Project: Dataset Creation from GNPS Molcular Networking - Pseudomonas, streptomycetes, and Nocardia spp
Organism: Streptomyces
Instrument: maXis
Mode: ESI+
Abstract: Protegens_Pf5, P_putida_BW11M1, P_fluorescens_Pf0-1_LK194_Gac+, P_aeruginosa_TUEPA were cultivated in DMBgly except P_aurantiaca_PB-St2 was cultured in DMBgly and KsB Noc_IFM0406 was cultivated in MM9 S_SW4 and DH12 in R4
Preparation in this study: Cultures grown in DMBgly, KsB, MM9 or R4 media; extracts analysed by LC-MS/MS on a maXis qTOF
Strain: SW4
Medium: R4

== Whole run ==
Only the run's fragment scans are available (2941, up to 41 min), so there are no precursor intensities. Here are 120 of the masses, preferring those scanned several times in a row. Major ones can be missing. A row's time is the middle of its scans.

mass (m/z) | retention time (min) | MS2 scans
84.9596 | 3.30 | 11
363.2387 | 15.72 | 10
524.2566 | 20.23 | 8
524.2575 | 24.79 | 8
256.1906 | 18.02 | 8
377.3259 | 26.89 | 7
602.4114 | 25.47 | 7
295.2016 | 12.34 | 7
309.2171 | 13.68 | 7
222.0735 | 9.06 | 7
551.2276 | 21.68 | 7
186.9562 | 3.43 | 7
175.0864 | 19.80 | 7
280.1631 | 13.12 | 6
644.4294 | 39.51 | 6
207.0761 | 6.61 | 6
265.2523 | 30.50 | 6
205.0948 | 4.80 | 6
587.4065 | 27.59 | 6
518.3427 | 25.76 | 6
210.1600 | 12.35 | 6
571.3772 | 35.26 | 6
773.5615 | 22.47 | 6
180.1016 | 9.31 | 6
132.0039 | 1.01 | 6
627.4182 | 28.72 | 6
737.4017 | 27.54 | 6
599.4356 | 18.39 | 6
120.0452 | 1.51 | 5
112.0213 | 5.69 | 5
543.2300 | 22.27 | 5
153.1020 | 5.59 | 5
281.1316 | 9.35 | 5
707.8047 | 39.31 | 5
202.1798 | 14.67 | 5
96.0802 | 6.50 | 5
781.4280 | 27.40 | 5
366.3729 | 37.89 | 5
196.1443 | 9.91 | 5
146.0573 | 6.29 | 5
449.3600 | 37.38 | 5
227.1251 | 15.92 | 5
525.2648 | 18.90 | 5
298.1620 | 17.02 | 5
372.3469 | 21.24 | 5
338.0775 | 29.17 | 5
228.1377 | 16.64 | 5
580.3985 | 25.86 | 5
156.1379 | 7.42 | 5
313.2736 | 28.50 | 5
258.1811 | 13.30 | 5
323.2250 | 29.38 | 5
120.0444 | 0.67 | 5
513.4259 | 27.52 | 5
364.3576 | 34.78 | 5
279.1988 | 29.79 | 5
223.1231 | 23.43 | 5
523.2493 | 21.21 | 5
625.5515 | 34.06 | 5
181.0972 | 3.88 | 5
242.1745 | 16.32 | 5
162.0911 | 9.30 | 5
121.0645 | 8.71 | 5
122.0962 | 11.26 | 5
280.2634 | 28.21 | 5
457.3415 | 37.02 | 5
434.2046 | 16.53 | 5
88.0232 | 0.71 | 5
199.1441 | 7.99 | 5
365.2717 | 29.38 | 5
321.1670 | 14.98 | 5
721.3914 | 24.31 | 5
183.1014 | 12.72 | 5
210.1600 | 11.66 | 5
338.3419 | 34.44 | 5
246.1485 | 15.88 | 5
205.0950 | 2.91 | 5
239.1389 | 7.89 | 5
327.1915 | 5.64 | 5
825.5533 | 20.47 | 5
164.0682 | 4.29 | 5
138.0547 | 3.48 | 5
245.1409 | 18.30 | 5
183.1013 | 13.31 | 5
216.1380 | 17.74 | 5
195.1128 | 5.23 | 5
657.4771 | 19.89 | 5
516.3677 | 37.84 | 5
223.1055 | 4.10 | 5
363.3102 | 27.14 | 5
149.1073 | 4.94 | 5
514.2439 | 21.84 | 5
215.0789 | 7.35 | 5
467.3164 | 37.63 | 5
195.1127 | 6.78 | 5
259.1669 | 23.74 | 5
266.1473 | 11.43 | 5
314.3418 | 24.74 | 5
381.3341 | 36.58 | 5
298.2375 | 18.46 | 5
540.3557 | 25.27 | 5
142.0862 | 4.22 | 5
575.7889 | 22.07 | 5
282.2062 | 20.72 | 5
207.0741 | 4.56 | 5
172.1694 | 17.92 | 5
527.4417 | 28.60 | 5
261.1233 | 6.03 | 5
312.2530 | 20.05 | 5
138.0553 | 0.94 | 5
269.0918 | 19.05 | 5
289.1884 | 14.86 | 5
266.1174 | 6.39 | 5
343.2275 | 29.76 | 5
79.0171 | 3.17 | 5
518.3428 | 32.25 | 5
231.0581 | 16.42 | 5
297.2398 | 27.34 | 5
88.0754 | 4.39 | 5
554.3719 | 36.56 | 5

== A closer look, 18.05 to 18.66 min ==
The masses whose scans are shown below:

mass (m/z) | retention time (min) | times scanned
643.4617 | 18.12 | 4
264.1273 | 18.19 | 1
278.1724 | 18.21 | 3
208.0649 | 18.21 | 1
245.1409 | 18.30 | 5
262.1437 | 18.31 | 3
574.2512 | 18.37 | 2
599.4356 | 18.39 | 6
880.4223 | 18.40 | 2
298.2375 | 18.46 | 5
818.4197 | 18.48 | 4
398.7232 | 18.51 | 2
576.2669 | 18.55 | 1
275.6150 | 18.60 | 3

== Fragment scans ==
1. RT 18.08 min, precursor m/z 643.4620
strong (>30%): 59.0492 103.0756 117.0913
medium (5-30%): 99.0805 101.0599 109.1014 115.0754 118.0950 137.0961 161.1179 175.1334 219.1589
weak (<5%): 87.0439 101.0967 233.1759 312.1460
Likely formula C32H66O12 ([M+H]+, ion C32H67O12+).
Peak assignments: 233.1759 C12H25O4+; 219.1589 C11H23O4+; 175.1334 C9H19O3+; 161.1179 C8H17O3+; 137.0961 C9H13O+; 117.0913 C6H13O2+; 115.0754 C6H11O2+; 109.1014 C8H13+; 103.0756 C5H11O2+; 101.0967 C6H13O+; 101.0599 C5H9O2+; 99.0805 C6H11O+; 87.0439 C4H7O2+; 59.0492 C3H7O+

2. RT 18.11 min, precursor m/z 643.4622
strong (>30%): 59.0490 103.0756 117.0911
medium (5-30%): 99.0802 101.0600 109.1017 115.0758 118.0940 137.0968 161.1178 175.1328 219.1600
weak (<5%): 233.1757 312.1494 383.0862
Likely formula C32H66O12 ([M+H]+, ion C32H67O12+).
Peak assignments: 233.1757 C12H25O4+; 219.1600 C11H23O4+; 175.1328 C9H19O3+; 161.1178 C8H17O3+; 137.0968 C9H13O+; 117.0911 C6H13O2+; 115.0758 C6H11O2+; 109.1017 C8H13+; 103.0756 C5H11O2+; 101.0600 C5H9O2+; 99.0802 C6H11O+; 59.0490 C3H7O+

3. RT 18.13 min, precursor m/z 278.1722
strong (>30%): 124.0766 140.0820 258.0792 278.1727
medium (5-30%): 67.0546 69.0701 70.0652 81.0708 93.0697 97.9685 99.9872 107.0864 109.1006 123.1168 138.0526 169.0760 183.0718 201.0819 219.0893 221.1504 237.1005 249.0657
Composition C14H25NNaO3+; not identified further. This ion alone may not settle the call.

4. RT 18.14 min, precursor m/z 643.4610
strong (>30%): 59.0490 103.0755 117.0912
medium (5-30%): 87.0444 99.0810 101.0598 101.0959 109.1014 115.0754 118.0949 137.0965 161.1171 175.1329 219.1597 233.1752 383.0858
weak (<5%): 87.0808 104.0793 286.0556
Likely formula C32H66O12 ([M+H]+, ion C32H67O12+).
Peak assignments: 233.1752 C12H25O4+; 219.1597 C11H23O4+; 175.1329 C9H19O3+; 161.1171 C8H17O3+; 137.0965 C9H13O+; 117.0912 C6H13O2+; 115.0754 C6H11O2+; 109.1014 C8H13+; 103.0755 C5H11O2+; 101.0959 C6H13O+; 101.0598 C5H9O2+; 99.0810 C6H11O+; 87.0808 C5H11O+; 87.0444 C4H7O2+; 59.0490 C3H7O+

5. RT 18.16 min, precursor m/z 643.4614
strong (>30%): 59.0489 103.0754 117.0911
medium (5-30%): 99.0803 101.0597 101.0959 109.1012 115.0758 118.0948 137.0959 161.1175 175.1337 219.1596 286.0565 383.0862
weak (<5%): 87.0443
Likely formula C32H66O12 ([M+H]+, ion C32H67O12+).
Peak assignments: 219.1596 C11H23O4+; 175.1337 C9H19O3+; 161.1175 C8H17O3+; 137.0959 C9H13O+; 117.0911 C6H13O2+; 115.0758 C6H11O2+; 109.1012 C8H13+; 103.0754 C5H11O2+; 101.0959 C6H13O+; 101.0597 C5H9O2+; 99.0803 C6H11O+; 87.0443 C4H7O2+; 59.0489 C3H7O+

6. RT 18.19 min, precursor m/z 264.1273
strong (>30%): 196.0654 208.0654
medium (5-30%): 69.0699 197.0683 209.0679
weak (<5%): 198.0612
Likely formula C12H17N5S ([M+H]+, ion C12H18N5S+). Class: Imidazopyrimidines.
Peak assignments: 208.0654 C8H10N5S+ loss of C4H8; 196.0654 C7H10N5S+ loss of C5H8; 69.0699 C5H9+ loss of C7H9N5S
Structure candidates for C12H17N5S [M+H]+, most likely first: CSc1nc(NCC=C(C)C)c2ncn(C)c2n1: 0.50; CSc1nc(NCC=C(C)C)c2c(ncn2C)n1: 0.09; CSc1nc(NCC=C(C)C)c2n[nH]c(C)c2n1: 0.03; none of these: 0.38

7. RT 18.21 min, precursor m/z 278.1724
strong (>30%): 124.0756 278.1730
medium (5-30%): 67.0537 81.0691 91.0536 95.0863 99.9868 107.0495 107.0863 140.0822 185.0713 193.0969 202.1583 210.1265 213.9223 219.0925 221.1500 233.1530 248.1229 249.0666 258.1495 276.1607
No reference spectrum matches. Formula: undetermined. Fragments with one fitting formula: 124.0756 C7H10NO+, 107.0863 C8H11+.

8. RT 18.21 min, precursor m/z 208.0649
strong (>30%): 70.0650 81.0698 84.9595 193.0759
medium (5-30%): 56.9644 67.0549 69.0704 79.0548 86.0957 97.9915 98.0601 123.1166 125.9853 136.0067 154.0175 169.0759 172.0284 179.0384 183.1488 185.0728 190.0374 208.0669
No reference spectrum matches. Formula: undetermined. Fragments with one fitting formula: 98.0601 C5H8NO+, 81.0698 C6H9+, 79.0548 C6H7+, 70.0650 C4H8N+, 69.0704 C5H9+, 67.0549 C5H7+. Often a marker: 70.0650 (proline immonium); isomers are possible.

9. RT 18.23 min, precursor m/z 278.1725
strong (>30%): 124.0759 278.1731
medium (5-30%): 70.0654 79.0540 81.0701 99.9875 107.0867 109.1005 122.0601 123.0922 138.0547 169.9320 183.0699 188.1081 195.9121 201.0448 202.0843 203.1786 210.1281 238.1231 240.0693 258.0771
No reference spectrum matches. Formula: undetermined. Fragments with one fitting formula: 124.0759 C7H10NO+, 81.0701 C6H9+, 79.0540 C6H7+, 70.0654 C4H8N+.

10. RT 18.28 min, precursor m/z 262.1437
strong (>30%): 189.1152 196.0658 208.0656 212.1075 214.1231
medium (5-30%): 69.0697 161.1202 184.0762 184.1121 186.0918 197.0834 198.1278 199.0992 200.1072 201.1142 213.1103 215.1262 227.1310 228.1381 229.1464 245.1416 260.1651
Likely formula C15H19NO3 ([M+H]+, ion C15H20NO3+).
Peak assignments: 227.1310 C15H17NO+•; 214.1231 C14H16NO+ loss of CH4O2; 212.1075 C14H14NO+; 200.1072 C13H14NO+ loss of C2H6O2; 198.1278 C14H16N+ loss of CH2O2 + H2O; 189.1152 C12H15NO+•; 186.0918 C12H12NO+ loss of C3H8O2; 184.1121 C13H14N+ loss of C2H6O3; 184.0762 C12H10NO+; 161.1202 C11H15N+•; 69.0697 C5H9+ loss of C10H11NO3

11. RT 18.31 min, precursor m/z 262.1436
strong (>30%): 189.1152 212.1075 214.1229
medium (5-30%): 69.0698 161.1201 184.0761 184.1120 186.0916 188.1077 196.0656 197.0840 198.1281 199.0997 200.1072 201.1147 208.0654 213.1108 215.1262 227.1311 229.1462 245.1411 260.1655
Likely formula C15H19NO3 ([M+H]+, ion C15H20NO3+).
Peak assignments: 227.1311 C15H17NO+•; 214.1229 C14H16NO+ loss of CH4O2; 212.1075 C14H14NO+; 200.1072 C13H14NO+ loss of C2H6O2; 198.1281 C14H16N+ loss of CH2O2 + H2O; 189.1152 C12H15NO+•; 188.1077 C12H14NO+ loss of C3H6O2; 186.0916 C12H12NO+ loss of C3H8O2; 184.1120 C13H14N+ loss of C2H6O3; 184.0761 C12H10NO+; 161.1201 C11H15N+•; 69.0698 C5H9+ loss of C10H11NO3

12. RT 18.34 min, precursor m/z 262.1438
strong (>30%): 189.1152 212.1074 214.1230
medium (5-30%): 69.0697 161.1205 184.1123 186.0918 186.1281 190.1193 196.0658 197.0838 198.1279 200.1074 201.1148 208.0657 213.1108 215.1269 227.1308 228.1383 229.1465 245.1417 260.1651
Likely formula C15H19NO3 ([M+H]+, ion C15H20NO3+).
Peak assignments: 227.1308 C15H17NO+•; 214.1230 C14H16NO+ loss of CH4O2; 212.1074 C14H14NO+; 200.1074 C13H14NO+ loss of C2H6O2; 198.1279 C14H16N+ loss of CH2O2 + H2O; 189.1152 C12H15NO+•; 186.1281 C13H16N+ loss of C2H4O3; 186.0918 C12H12NO+ loss of C3H8O2; 184.1123 C13H14N+ loss of C2H6O3; 161.1205 C11H15N+•; 69.0697 C5H9+ loss of C10H11NO3

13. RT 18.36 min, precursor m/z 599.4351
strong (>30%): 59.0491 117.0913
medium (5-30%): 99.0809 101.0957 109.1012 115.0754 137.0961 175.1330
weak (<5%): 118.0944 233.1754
Level 3: C30H62O11 | [M+H]+ | PPG (10) or isomer | C(C)(COC(C)COC(C)COC(C)COC(C)COC(C)CO)OCC(C)OCC(C)OCC(C)OCC(C)O. Class: Organic oxygen compounds > Organooxygen compounds.
Peak assignments: 233.1754 C12H25O4+; 175.1330 C9H19O3+; 117.0913 C6H13O2+; 115.0754 C6H11O2+; 101.0957 C6H13O+; 99.0809 C6H11O+; 59.0491 C3H7O+

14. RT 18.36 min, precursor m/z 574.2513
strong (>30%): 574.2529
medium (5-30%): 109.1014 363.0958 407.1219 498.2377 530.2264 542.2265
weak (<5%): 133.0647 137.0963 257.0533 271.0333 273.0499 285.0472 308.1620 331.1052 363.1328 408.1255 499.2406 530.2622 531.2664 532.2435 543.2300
Likely formula C30H37N3O7 ([M+Na]+, ion C30H37N3NaO7+).
Peak assignments: 574.2529 C30H37N3NaO7+ precursor; 542.2265 C29H33N3NaO6+ loss of CH4O; 532.2435 C28H35N3NaO6+ loss of C2H2O; 530.2622 C29H37N3NaO5+ loss of CO2; 530.2264 C28H33N3NaO6+ loss of C2H4O; 407.1219 C20H20N2NaO6+ loss of C10H17NO; 363.1328 C19H20N2NaO4+; 363.0958 C18H16N2NaO5+; 331.1052 C18H16N2NaO3+; 271.0333 C11H8N2NaO5+; 257.0533 C11H10N2NaO4+; 137.0963 C9H13O+; 133.0647 C9H9O+; 109.1014 C8H13+

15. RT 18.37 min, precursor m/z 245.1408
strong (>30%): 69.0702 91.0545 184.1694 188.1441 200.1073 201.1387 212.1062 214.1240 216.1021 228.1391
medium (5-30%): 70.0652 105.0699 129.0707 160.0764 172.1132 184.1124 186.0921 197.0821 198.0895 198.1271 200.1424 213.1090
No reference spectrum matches. Formula: undetermined. Fragments with one fitting formula: 70.0652 C4H8N+, 69.0702 C5H9+. Often a marker: 70.0652 (proline immonium); isomers are possible.

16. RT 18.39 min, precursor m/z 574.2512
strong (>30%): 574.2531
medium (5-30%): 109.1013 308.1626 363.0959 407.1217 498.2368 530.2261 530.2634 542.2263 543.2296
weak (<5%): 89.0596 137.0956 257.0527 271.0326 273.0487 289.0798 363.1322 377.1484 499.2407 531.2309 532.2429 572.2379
Likely formula C30H37N3O7 ([M+Na]+, ion C30H37N3NaO7+).
Peak assignments: 574.2531 C30H37N3NaO7+ precursor; 542.2263 C29H33N3NaO6+ loss of CH4O; 532.2429 C28H35N3NaO6+ loss of C2H2O; 530.2634 C29H37N3NaO5+ loss of CO2; 530.2261 C28H33N3NaO6+ loss of C2H4O; 498.2368 C28H33N3NaO4+ loss of C2H4O3; 407.1217 C20H20N2NaO6+ loss of C10H17NO; 377.1484 C20H22N2NaO4+ loss of C10H15NO3; 363.1322 C19H20N2NaO4+; 363.0959 C18H16N2NaO5+; 308.1626 C18H23NNaO2+; 289.0798 C12H14N2NaO5+; 273.0487 C11H10N2NaO5+; 271.0326 C11H8N2NaO5+; 257.0527 C10H11NO7+•; 137.0956 C9H13O+; 109.1013 C8H13+

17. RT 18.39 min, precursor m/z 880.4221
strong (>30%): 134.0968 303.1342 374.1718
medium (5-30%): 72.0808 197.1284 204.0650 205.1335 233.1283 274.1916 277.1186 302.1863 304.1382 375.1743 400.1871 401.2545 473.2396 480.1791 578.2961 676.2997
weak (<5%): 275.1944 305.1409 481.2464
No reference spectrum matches. Formula: undetermined. Fragments with one fitting formula: 134.0968 C9H12N+, 72.0808 C4H10N+.

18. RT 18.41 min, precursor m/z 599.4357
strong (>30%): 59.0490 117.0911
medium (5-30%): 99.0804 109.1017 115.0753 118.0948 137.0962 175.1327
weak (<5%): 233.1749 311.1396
Formula C30H62O11, ion [M+H]+. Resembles PPG (10) (CC(O)COC(C)COC(C)COC(C)COC(C)COC(C)COC(C)COC(C)COC(C)COC(C)CO) but not peak for peak; possibly an isomer. Belongs to Organooxygen compounds.
Peak assignments: 233.1749 C12H25O4+; 175.1327 C9H19O3+; 117.0911 C6H13O2+; 115.0753 C6H11O2+; 99.0804 C6H11O+; 59.0490 C3H7O+

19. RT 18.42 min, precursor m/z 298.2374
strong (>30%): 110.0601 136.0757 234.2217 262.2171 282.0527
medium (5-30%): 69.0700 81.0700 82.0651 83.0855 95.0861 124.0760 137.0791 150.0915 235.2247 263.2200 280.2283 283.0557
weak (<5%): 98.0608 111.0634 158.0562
Likely formula C17H31NO3 ([M+H]+, ion C17H32NO3+).
Peak assignments: 280.2283 C17H30NO2+ loss of H2O; 262.2171 C17H28NO+ loss of 2 H2O; 234.2217 C16H28N+ loss of CH2O2 + H2O; 150.0915 C9H12NO+; 136.0757 C8H10NO+; 124.0760 C7H10NO+ loss of C10H22O2; 110.0601 C6H8NO+ loss of C11H24O2; 98.0608 C5H8NO+; 95.0861 C7H11+; 83.0855 C6H11+; 82.0651 C5H8N+; 81.0700 C6H9+; 69.0700 C5H9+

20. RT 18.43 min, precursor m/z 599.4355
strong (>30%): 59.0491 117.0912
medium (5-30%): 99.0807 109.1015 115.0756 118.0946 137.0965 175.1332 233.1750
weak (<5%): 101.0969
Formula C30H62O11, ion [M+H]+. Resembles PPG (10) (CC(O)COC(C)COC(C)COC(C)COC(C)COC(C)COC(C)COC(C)COC(C)COC(C)CO) but not peak for peak; possibly an isomer. Compound class: Organic oxygen compounds / Organooxygen compounds.
Peak assignments: 233.1750 C12H25O4+; 175.1332 C9H19O3+; 117.0912 C6H13O2+; 115.0756 C6H11O2+; 101.0969 C6H13O+; 99.0807 C6H11O+; 59.0491 C3H7O+

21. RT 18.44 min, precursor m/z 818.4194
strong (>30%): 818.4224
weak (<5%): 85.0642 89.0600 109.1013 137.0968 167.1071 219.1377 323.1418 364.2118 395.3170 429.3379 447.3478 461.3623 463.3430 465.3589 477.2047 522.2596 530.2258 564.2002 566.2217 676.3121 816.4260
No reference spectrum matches. Formula: undetermined. Fragments with one fitting formula: 167.1071 C10H15O2+, 137.0968 C9H13O+, 109.1013 C8H13+, 89.0600 C4H9O2+. Often a marker: 89.0600 (polyethylene glycol unit); isomers are possible.

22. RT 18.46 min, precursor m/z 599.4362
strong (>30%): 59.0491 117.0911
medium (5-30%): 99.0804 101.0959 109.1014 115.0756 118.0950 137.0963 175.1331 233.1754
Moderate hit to PPG (10), C(C)(COC(C)COC(C)COC(C)COC(C)CO)OCC(C)OCC(C)OCC(C)OCC(C)OCC(C)O; C30H62O11 as [M+H]+. The formula is firmer than the structure. Belongs to Organooxygen compounds.
Peak assignments: 233.1754 C12H25O4+; 175.1331 C9H19O3+; 117.0911 C6H13O2+; 115.0756 C6H11O2+; 101.0959 C6H13O+; 99.0804 C6H11O+; 59.0491 C3H7O+

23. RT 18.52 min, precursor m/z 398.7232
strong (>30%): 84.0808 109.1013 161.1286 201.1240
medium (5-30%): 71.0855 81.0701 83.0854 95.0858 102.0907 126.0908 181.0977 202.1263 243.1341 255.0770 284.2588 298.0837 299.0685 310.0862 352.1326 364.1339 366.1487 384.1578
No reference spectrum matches. Formula: undetermined. Fragments with one fitting formula: 161.1286 C7H17N2O2+, 109.1013 C8H13+, 95.0858 C7H11+, 84.0808 C5H10N+, 83.0854 C6H11+, 81.0701 C6H9+, 71.0855 C5H11+. Often a marker: 84.0808 (lysine or pipecolate immonium); isomers are possible.

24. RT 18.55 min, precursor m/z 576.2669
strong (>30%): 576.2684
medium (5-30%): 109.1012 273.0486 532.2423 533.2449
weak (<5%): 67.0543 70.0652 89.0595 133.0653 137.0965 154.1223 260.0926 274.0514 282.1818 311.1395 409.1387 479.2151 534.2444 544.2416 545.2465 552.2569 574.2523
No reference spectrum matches. Formula: undetermined. Neutral losses: CH4O to 544.2416. Fragments with one fitting formula: 137.0965 C9H13O+, 109.1012 C8H13+, 89.0595 C4H9O2+, 70.0652 C4H8N+, 67.0543 C5H7+.

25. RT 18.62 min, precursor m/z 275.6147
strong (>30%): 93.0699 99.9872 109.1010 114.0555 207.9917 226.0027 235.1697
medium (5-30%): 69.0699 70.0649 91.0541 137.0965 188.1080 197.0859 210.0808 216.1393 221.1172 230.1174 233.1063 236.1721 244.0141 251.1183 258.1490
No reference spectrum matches. Formula: undetermined. Fragments with one fitting formula: 70.0649 C4H8N+, 69.0699 C5H9+. Often a marker: 70.0649 (proline immonium); isomers are possible.

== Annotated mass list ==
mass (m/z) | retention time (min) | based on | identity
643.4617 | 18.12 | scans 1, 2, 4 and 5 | probably C32H66O12 [M+H]+
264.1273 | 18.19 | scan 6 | probably C12H17N5S [M+H]+
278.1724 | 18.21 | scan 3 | probably C14H25NNaO3+
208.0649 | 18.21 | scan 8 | unknown
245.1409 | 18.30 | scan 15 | unknown
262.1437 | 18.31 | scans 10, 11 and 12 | probably C15H19NO3 [M+H]+
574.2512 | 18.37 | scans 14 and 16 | probably C30H37N3O7 [M+Na]+
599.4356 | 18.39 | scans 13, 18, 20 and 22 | tentatively PPG (10) or an isomer, C30H62O11 [M+H]+, usually a lab contaminant
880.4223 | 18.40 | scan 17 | unknown
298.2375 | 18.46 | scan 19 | probably C17H31NO3 [M+H]+
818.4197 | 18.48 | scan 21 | unknown
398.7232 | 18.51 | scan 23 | unknown
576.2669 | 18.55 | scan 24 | unknown
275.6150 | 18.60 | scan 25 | unknown